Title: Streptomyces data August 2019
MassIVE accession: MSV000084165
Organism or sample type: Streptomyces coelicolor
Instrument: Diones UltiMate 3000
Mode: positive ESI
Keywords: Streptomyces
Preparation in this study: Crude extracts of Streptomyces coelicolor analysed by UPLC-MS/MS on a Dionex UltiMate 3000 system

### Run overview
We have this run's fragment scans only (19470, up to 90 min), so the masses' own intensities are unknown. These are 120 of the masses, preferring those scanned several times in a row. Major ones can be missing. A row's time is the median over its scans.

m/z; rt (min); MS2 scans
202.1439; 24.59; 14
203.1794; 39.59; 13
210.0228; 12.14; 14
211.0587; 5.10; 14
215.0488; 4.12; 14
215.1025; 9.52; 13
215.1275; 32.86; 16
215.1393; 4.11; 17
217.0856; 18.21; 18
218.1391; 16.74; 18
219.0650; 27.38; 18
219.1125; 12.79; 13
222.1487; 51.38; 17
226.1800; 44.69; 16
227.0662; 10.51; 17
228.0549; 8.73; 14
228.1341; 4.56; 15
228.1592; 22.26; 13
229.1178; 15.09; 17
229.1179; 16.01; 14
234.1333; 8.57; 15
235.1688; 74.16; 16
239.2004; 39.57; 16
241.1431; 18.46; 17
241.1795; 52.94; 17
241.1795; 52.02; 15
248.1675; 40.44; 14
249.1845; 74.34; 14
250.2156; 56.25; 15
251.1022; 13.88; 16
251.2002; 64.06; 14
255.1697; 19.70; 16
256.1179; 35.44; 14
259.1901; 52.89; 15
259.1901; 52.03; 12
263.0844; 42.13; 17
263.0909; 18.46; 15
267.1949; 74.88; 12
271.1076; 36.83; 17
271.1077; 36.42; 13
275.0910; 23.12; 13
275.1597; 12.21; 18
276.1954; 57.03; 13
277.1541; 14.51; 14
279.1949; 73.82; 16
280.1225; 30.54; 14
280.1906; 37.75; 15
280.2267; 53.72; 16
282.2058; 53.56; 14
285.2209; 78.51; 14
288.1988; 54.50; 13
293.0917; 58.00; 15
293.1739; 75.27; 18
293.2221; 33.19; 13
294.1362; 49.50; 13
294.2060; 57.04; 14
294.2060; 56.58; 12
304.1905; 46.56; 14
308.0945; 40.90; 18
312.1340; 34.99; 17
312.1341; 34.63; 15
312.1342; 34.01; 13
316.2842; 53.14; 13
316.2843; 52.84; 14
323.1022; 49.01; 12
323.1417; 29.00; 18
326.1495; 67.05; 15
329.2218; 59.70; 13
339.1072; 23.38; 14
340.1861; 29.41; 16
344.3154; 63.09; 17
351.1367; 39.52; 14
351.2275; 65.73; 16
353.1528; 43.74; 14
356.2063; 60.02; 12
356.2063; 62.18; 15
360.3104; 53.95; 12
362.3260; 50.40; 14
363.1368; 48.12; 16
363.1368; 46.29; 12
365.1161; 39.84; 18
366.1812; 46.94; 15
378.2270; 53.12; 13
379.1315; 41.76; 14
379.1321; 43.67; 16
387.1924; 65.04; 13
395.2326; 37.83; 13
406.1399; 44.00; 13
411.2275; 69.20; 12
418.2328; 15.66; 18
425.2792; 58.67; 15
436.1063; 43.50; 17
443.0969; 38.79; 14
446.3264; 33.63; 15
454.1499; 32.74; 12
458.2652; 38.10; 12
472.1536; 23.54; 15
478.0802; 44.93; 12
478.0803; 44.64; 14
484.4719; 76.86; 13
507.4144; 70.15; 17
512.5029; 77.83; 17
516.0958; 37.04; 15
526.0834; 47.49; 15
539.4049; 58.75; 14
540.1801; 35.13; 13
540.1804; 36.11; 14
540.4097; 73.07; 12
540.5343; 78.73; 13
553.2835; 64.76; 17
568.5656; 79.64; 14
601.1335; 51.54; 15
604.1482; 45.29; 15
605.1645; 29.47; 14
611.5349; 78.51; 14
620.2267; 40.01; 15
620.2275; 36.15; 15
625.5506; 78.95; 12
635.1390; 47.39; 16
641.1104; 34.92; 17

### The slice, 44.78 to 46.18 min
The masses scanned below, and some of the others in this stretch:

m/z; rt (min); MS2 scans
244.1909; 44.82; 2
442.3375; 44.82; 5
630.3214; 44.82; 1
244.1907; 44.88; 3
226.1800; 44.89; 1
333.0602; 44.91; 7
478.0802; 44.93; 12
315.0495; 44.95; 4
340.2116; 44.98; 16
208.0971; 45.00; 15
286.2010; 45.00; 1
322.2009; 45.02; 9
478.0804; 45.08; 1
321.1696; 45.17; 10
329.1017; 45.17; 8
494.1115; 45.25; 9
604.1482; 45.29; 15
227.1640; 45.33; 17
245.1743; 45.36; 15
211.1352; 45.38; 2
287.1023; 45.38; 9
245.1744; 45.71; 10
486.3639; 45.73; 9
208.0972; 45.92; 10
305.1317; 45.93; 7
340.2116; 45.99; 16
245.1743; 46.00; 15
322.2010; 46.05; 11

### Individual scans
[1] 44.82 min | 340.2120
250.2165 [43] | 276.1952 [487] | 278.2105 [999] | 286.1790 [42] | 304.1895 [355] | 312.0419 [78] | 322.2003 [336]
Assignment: Composition C18H30NO5+; not identified further.

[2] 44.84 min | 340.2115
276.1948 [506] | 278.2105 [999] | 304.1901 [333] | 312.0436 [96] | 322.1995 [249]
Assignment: Composition C18H30NO5+; not identified further.

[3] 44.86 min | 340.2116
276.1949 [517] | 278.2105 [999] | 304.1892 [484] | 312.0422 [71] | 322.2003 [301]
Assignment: C18H30NO5+; most likely C18H29NO5 as [M+H]+. No structure assigned.

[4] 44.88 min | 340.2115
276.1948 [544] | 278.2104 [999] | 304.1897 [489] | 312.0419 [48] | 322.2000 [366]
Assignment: Composition C18H30NO5+; not identified further.

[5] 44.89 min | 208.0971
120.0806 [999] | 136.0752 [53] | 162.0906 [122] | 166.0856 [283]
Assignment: N-acetylphenylalanine, C11H13NO3, [M+H]+, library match (level 2). SMILES CC(=O)NC(Cc1ccccc1)C(=O)O No standard was run, so an isomer is possible. Compound class: Organic acids and derivatives > Carboxylic acids and derivatives.

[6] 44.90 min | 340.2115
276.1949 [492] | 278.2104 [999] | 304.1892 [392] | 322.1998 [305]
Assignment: Fragments: 278.2104 C17H28NO2+, 276.1949 C17H26NO2+. Composition C18H30NO5+; not identified further.

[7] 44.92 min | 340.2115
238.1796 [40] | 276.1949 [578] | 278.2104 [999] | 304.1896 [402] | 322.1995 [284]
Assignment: Assigned product ions: 322.1995 C18H28NO4+, 304.1896 C18H26NO3+, 278.2104 C17H28NO2+, 276.1949 C17H26NO2+. Composition C18H30NO5+; not identified further.

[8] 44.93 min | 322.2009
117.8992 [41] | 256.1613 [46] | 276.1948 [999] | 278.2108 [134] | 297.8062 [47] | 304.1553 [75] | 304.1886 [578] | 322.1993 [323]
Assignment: Composition C18H28NO4+; not identified further.

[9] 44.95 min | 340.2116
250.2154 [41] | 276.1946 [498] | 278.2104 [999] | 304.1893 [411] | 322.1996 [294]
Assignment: Composition C18H30NO5+; not identified further.

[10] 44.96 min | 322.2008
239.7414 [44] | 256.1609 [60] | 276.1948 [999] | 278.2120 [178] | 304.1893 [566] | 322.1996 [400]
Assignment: Composition C18H28NO4+; not identified further.

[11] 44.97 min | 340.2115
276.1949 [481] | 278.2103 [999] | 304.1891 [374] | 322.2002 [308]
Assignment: Assigned ions: 278.2103 C17H28NO2+, 276.1949 C17H26NO2+. Composition C18H30NO5+; not identified further.

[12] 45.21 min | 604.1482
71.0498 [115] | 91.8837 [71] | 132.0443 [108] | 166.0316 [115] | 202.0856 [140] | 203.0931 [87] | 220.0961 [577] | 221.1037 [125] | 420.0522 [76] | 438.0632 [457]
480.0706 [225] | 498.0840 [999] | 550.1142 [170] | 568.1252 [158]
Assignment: Precursor loses 2 H2O to 568.1252, 3 H2O to 550.1142. Small ions: 71.0498 C4H7O+. Ranked ion formulas (unconfirmed): C28H30NO12S+ 0.23. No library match.

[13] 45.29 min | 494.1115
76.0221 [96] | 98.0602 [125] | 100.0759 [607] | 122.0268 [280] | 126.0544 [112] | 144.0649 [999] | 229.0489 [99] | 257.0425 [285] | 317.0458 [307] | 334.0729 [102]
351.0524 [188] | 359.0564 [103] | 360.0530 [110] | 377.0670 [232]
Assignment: C22H24NO10S+; most likely C22H23NO10S as [M+H]+. No structure assigned.

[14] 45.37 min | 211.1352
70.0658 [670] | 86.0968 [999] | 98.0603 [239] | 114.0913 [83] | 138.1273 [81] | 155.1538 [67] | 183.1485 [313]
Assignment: No confident formula. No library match.

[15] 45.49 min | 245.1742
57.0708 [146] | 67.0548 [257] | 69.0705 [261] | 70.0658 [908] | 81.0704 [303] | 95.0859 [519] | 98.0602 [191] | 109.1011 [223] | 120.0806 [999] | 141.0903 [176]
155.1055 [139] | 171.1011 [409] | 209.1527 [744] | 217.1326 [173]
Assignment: Precursor loses 2 H2O to 209.1527. Small ions: 120.0806 C8H10N+, 95.0859 C7H11+, 81.0704 C6H9+, 70.0658 C4H8N+, 69.0705 C5H9+. Possible markers: 120.0806 (phenylalanine immonium), 70.0658 (proline immonium). No confident formula. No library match.

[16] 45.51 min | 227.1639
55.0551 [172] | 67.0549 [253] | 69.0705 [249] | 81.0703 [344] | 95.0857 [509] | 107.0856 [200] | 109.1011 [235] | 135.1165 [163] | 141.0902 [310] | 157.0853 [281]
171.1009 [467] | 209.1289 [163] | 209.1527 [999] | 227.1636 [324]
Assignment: Precursor loses H2O to 209.1527, C4H8 to 171.1009. Small ions: 109.1011 C8H13+, 95.0857 C7H11+, 81.0703 C6H9+, 69.0705 C5H9+, 67.0549 C5H7+. No confident formula. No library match.

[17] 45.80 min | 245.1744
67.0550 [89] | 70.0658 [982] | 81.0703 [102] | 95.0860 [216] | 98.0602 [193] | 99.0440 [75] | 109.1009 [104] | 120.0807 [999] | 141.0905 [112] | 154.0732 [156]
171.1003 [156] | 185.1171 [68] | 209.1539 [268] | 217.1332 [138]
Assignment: Precursor loses 2 H2O to 209.1539. Small ions: 120.0807 C8H10N+, 109.1009 C8H13+, 95.0860 C7H11+, 81.0703 C6H9+, 70.0658 C4H8N+. Possible markers: 120.0807 (phenylalanine immonium), 70.0658 (proline immonium). No confident formula. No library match.

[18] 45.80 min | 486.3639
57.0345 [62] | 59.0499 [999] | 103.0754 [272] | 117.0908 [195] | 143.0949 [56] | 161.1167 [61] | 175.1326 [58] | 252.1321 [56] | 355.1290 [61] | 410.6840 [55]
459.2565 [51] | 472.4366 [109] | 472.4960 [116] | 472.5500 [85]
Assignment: C23H52NO9+; most likely C23H48O9 as [M+NH4]+. No structure assigned. Class: Organooxygen compounds. This scan alone may not settle the call.
Chance of each structure for C23H48O9 [M+NH4]+: CC(O)COC(C)COC(C)COC(C)COC(C)COC(C)COC(C)COCCO (in silico) 8% | CC(CO)OCC(C)OCC(C)OCC(C)OCC(C)OCC(C)OCC(C)OCCO (in silico) 3% | not listed 89%

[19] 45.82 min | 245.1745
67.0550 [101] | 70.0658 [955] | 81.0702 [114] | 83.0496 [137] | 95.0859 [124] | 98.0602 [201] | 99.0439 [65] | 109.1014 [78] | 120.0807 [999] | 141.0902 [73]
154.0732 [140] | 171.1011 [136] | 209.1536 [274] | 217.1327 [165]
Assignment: Precursor loses 2 H2O to 209.1536. Small ions: 120.0807 C8H10N+, 95.0859 C7H11+, 83.0496 C5H7O+, 81.0702 C6H9+, 70.0658 C4H8N+. Possible markers: 120.0807 (phenylalanine immonium), 70.0658 (proline immonium). No confident formula. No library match.

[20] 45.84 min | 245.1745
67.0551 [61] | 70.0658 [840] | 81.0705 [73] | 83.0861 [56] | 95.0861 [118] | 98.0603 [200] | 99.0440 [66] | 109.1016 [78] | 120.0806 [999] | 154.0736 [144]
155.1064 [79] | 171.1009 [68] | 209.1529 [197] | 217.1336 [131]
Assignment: Precursor loses 2 H2O to 209.1529. Small ions: 120.0806 C8H10N+, 109.1016 C8H13+, 95.0861 C7H11+, 81.0705 C6H9+, 70.0658 C4H8N+. Possible markers: 120.0806 (phenylalanine immonium), 70.0658 (proline immonium). No confident formula. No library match.

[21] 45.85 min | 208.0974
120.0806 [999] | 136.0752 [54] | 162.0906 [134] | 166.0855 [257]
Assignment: Precursor loses C2H2O to 166.0855, CH2O2 to 162.0906. [M+H]+ of C11H13NO3; best candidate, uncertain: N-acetylphenylalanine, CC(=O)NC(Cc1ccccc1)C(=O)O. Class: Carboxylic acids and derivatives.
Chance of each structure for C11H13NO3 [M+H]+: N-acetylphenylalanine, CC(=O)NC(Cc1ccccc1)C(=O)O 61% | not listed 39%

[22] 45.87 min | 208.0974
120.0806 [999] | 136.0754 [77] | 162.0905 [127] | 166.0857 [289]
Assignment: Precursor loses C2H2O to 166.0857, CH2O2 to 162.0905. [M+H]+ of C11H13NO3; best candidate, uncertain: N-acetylphenylalanine, CC(=O)NC(Cc1ccccc1)C(=O)O. Class: Carboxylic acids and derivatives.
Chance of each structure for C11H13NO3 [M+H]+: N-acetylphenylalanine, CC(=O)NC(Cc1ccccc1)C(=O)O 61% | not listed 39%

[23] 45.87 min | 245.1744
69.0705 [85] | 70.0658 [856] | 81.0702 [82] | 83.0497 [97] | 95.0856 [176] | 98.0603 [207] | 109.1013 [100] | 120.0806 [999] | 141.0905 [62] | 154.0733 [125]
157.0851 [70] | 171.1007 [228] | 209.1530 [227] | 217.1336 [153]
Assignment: Precursor loses 2 H2O to 209.1530. Small ions: 120.0806 C8H10N+, 109.1013 C8H13+, 95.0856 C7H11+, 83.0497 C5H7O+, 70.0658 C4H8N+. Possible markers: 120.0806 (phenylalanine immonium), 70.0658 (proline immonium). No confident formula. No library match.

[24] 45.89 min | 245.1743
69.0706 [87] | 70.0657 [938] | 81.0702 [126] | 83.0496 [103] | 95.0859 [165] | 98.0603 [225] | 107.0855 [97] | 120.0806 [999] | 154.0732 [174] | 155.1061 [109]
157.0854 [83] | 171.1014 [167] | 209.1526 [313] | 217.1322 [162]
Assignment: Precursor loses 2 H2O to 209.1526. Small ions: 120.0806 C8H10N+, 95.0859 C7H11+, 83.0496 C5H7O+, 81.0702 C6H9+, 70.0657 C4H8N+. Possible markers: 120.0806 (phenylalanine immonium), 70.0657 (proline immonium). No confident formula. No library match.

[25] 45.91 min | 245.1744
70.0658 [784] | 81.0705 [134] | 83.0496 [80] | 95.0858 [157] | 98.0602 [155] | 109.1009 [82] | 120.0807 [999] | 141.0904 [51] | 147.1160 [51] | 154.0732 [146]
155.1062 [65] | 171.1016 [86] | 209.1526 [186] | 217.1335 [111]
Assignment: Precursor loses 2 H2O to 209.1526. Small ions: 171.1016 C9H15O3+, 120.0807 C8H10N+, 95.0858 C7H11+, 81.0705 C6H9+, 70.0658 C4H8N+. Possible markers: 120.0807 (phenylalanine immonium), 70.0658 (proline immonium). No confident formula. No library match.

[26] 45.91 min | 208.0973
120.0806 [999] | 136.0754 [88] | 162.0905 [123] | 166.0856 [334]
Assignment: Precursor loses C2H2O to 166.0856, CH2O2 to 162.0905. Assigned ions: 166.0856 C9H12NO2+, 162.0905 C10H12NO+, 120.0806 C8H10N+. [M+H]+ of C11H13NO3; best candidate, uncertain: N-acetylphenylalanine, CC(=O)NC(Cc1ccccc1)C(=O)O. Class: Carboxylic acids and derivatives.
Chance of each structure for C11H13NO3 [M+H]+: N-acetylphenylalanine, CC(=O)NC(Cc1ccccc1)C(=O)O 61% | not listed 39%

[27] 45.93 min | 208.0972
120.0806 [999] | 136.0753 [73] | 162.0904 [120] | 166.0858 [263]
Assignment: [M+H]+, C11H13NO3, CC(=O)NC(Cc1ccccc1)C(=O)O, N-acetylphenylalanine [level 2] Regioisomers cannot be ruled out by MS2. Class: Organic acids and derivatives / Carboxylic acids and derivatives.

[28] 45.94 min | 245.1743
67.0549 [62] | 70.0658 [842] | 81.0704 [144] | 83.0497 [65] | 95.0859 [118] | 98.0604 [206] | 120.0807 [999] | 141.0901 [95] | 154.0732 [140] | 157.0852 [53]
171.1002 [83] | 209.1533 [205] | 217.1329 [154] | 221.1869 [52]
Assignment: Precursor loses 2 H2O to 209.1533. Small ions: 120.0807 C8H10N+, 95.0859 C7H11+, 83.0497 C5H7O+, 81.0704 C6H9+, 70.0658 C4H8N+. Possible markers: 120.0807 (phenylalanine immonium), 70.0658 (proline immonium). No confident formula. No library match.

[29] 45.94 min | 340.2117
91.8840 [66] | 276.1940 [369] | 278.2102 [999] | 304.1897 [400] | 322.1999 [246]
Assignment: Fragment formulas: 304.1897 C18H26NO3+, 278.2102 C17H28NO2+, 276.1940 C17H26NO2+. C18H30NO5+; most likely C18H29NO5 as [M+H]+. No structure assigned.

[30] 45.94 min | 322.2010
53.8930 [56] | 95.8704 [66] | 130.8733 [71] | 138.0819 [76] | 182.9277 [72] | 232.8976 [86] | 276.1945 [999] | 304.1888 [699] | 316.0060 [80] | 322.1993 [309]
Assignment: Fragment formulas: 304.1888 C18H26NO3+, 276.1945 C17H26NO2+. Composition C18H28NO4+; not identified further.
Chance of each structure for C18H27NO4 [M+H]+: Croomine, CC1CC(C2CCC3N2CCCCC32CC(C)C(=O)O2)OC1=O 12% | CNC(=O)CC(C(=O)O)c1ccc(OCCCCC(C)C)cc1 4% | not listed 84%

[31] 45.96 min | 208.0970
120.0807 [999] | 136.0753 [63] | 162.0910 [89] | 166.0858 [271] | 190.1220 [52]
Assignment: Precursor loses C2H2O to 166.0858. Fragment formulas: 166.0858 C9H12NO2+, 162.0910 C10H12NO+, 136.0753 C8H10NO+, 120.0807 C8H10N+. [M+H]+ of C11H13NO3; best candidate, uncertain: N-acetylphenylalanine, CC(=O)NC(Cc1ccccc1)C(=O)O. Class: Carboxylic acids and derivatives.
Chance of each structure for C11H13NO3 [M+H]+: N-acetylphenylalanine, CC(=O)NC(Cc1ccccc1)C(=O)O 61% | not listed 39%

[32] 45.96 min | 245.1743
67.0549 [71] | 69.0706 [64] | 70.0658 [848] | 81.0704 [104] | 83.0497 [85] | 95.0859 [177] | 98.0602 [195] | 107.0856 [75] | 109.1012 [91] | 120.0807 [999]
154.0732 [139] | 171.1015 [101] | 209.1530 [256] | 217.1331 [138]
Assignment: Precursor loses 2 H2O to 209.1530. Small ions: 120.0807 C8H10N+, 109.1012 C8H13+, 95.0859 C7H11+, 81.0704 C6H9+, 70.0658 C4H8N+. Possible markers: 120.0807 (phenylalanine immonium), 70.0658 (proline immonium). No confident formula. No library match.

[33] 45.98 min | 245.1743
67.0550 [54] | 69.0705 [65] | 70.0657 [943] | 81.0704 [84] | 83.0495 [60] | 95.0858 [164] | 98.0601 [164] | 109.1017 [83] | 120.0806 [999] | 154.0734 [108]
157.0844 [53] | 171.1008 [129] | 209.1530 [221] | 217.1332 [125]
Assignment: Precursor loses 2 H2O to 209.1530. Small ions: 120.0806 C8H10N+, 109.1017 C8H13+, 95.0858 C7H11+, 81.0704 C6H9+, 70.0657 C4H8N+. Possible markers: 120.0806 (phenylalanine immonium), 70.0657 (proline immonium). No confident formula. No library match.

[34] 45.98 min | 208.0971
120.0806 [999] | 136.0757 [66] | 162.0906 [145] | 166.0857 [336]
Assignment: Precursor loses C2H2O to 166.0857, CH2O2 to 162.0906. Peaks explained: 166.0857 C9H12NO2+, 120.0806 C8H10N+. [M+H]+ of C11H13NO3; best candidate, uncertain: N-acetylphenylalanine, CC(=O)NC(Cc1ccccc1)C(=O)O. Class: Carboxylic acids and derivatives.
Chance of each structure for C11H13NO3 [M+H]+: N-acetylphenylalanine, CC(=O)NC(Cc1ccccc1)C(=O)O 61% | not listed 39%

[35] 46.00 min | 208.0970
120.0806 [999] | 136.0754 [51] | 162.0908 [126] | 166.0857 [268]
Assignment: Precursor loses C2H2O to 166.0857, CH2O2 to 162.0908. [M+H]+ of C11H13NO3; best candidate, uncertain: N-acetylphenylalanine, CC(=O)NC(Cc1ccccc1)C(=O)O. Class: Carboxylic acids and derivatives.
Chance of each structure for C11H13NO3 [M+H]+: N-acetylphenylalanine, CC(=O)NC(Cc1ccccc1)C(=O)O 61% | not listed 39%

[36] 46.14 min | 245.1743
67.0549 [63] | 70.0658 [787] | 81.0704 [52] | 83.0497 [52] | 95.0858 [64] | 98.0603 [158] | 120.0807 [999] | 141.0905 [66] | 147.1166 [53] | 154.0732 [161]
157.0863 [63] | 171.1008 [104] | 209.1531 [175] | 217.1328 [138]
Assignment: Precursor loses 2 H2O to 209.1531. Small ions: 157.0863 C8H13O3+, 120.0807 C8H10N+, 95.0858 C7H11+, 70.0658 C4H8N+, 67.0549 C5H7+. Possible markers: 120.0807 (phenylalanine immonium), 70.0658 (proline immonium). No confident formula. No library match.

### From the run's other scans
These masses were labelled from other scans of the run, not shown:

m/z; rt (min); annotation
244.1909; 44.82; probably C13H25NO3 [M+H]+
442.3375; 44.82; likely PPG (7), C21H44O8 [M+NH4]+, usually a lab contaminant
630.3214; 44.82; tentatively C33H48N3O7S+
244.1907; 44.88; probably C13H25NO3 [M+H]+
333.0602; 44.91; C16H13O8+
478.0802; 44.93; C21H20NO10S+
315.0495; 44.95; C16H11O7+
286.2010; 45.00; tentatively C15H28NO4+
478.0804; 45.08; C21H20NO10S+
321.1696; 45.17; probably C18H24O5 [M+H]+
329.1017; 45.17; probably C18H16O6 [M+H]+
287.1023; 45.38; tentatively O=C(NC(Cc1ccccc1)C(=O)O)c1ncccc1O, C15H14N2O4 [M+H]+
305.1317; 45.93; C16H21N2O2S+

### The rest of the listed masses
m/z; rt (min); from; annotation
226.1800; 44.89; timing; probably [M+H-H2O]+ of the molecule that gives 244.1907 (C13H25NO3)
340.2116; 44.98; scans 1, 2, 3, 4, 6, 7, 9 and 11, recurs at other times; probably C18H29NO5 [M+H]+ (perhaps background, or a peak's tail)
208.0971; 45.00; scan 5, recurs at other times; putatively N-acetylphenylalanine, C11H13NO3 [M+H]+ (perhaps background, or a peak's tail)
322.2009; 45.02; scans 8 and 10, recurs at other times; C18H28NO4+ (perhaps background, or a peak's tail)
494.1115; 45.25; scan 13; probably C22H23NO10S [M+H]+
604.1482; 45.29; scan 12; unknown
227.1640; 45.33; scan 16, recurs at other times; unknown (perhaps background, or a peak's tail)
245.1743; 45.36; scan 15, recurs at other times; unknown (perhaps background, or a peak's tail)
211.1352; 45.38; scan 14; unknown
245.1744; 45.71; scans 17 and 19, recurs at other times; unknown (perhaps background, or a peak's tail)
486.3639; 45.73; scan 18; probably C23H48O9 [M+NH4]+
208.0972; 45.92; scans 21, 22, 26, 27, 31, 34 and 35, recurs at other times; putatively N-acetylphenylalanine, C11H13NO3 [M+H]+ (perhaps background, or a peak's tail)
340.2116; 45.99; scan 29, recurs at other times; probably C18H29NO5 [M+H]+ (perhaps background, or a peak's tail)
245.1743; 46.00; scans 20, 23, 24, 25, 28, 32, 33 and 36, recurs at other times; unknown (perhaps background, or a peak's tail)
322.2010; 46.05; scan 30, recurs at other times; C18H28NO4+ (perhaps background, or a peak's tail)

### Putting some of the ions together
- At 44.88 min, 2 masses probably come from one molecule, C13H25NO3: 244.1907 [M+H]+ and 226.1800 [M+H-H2O]+.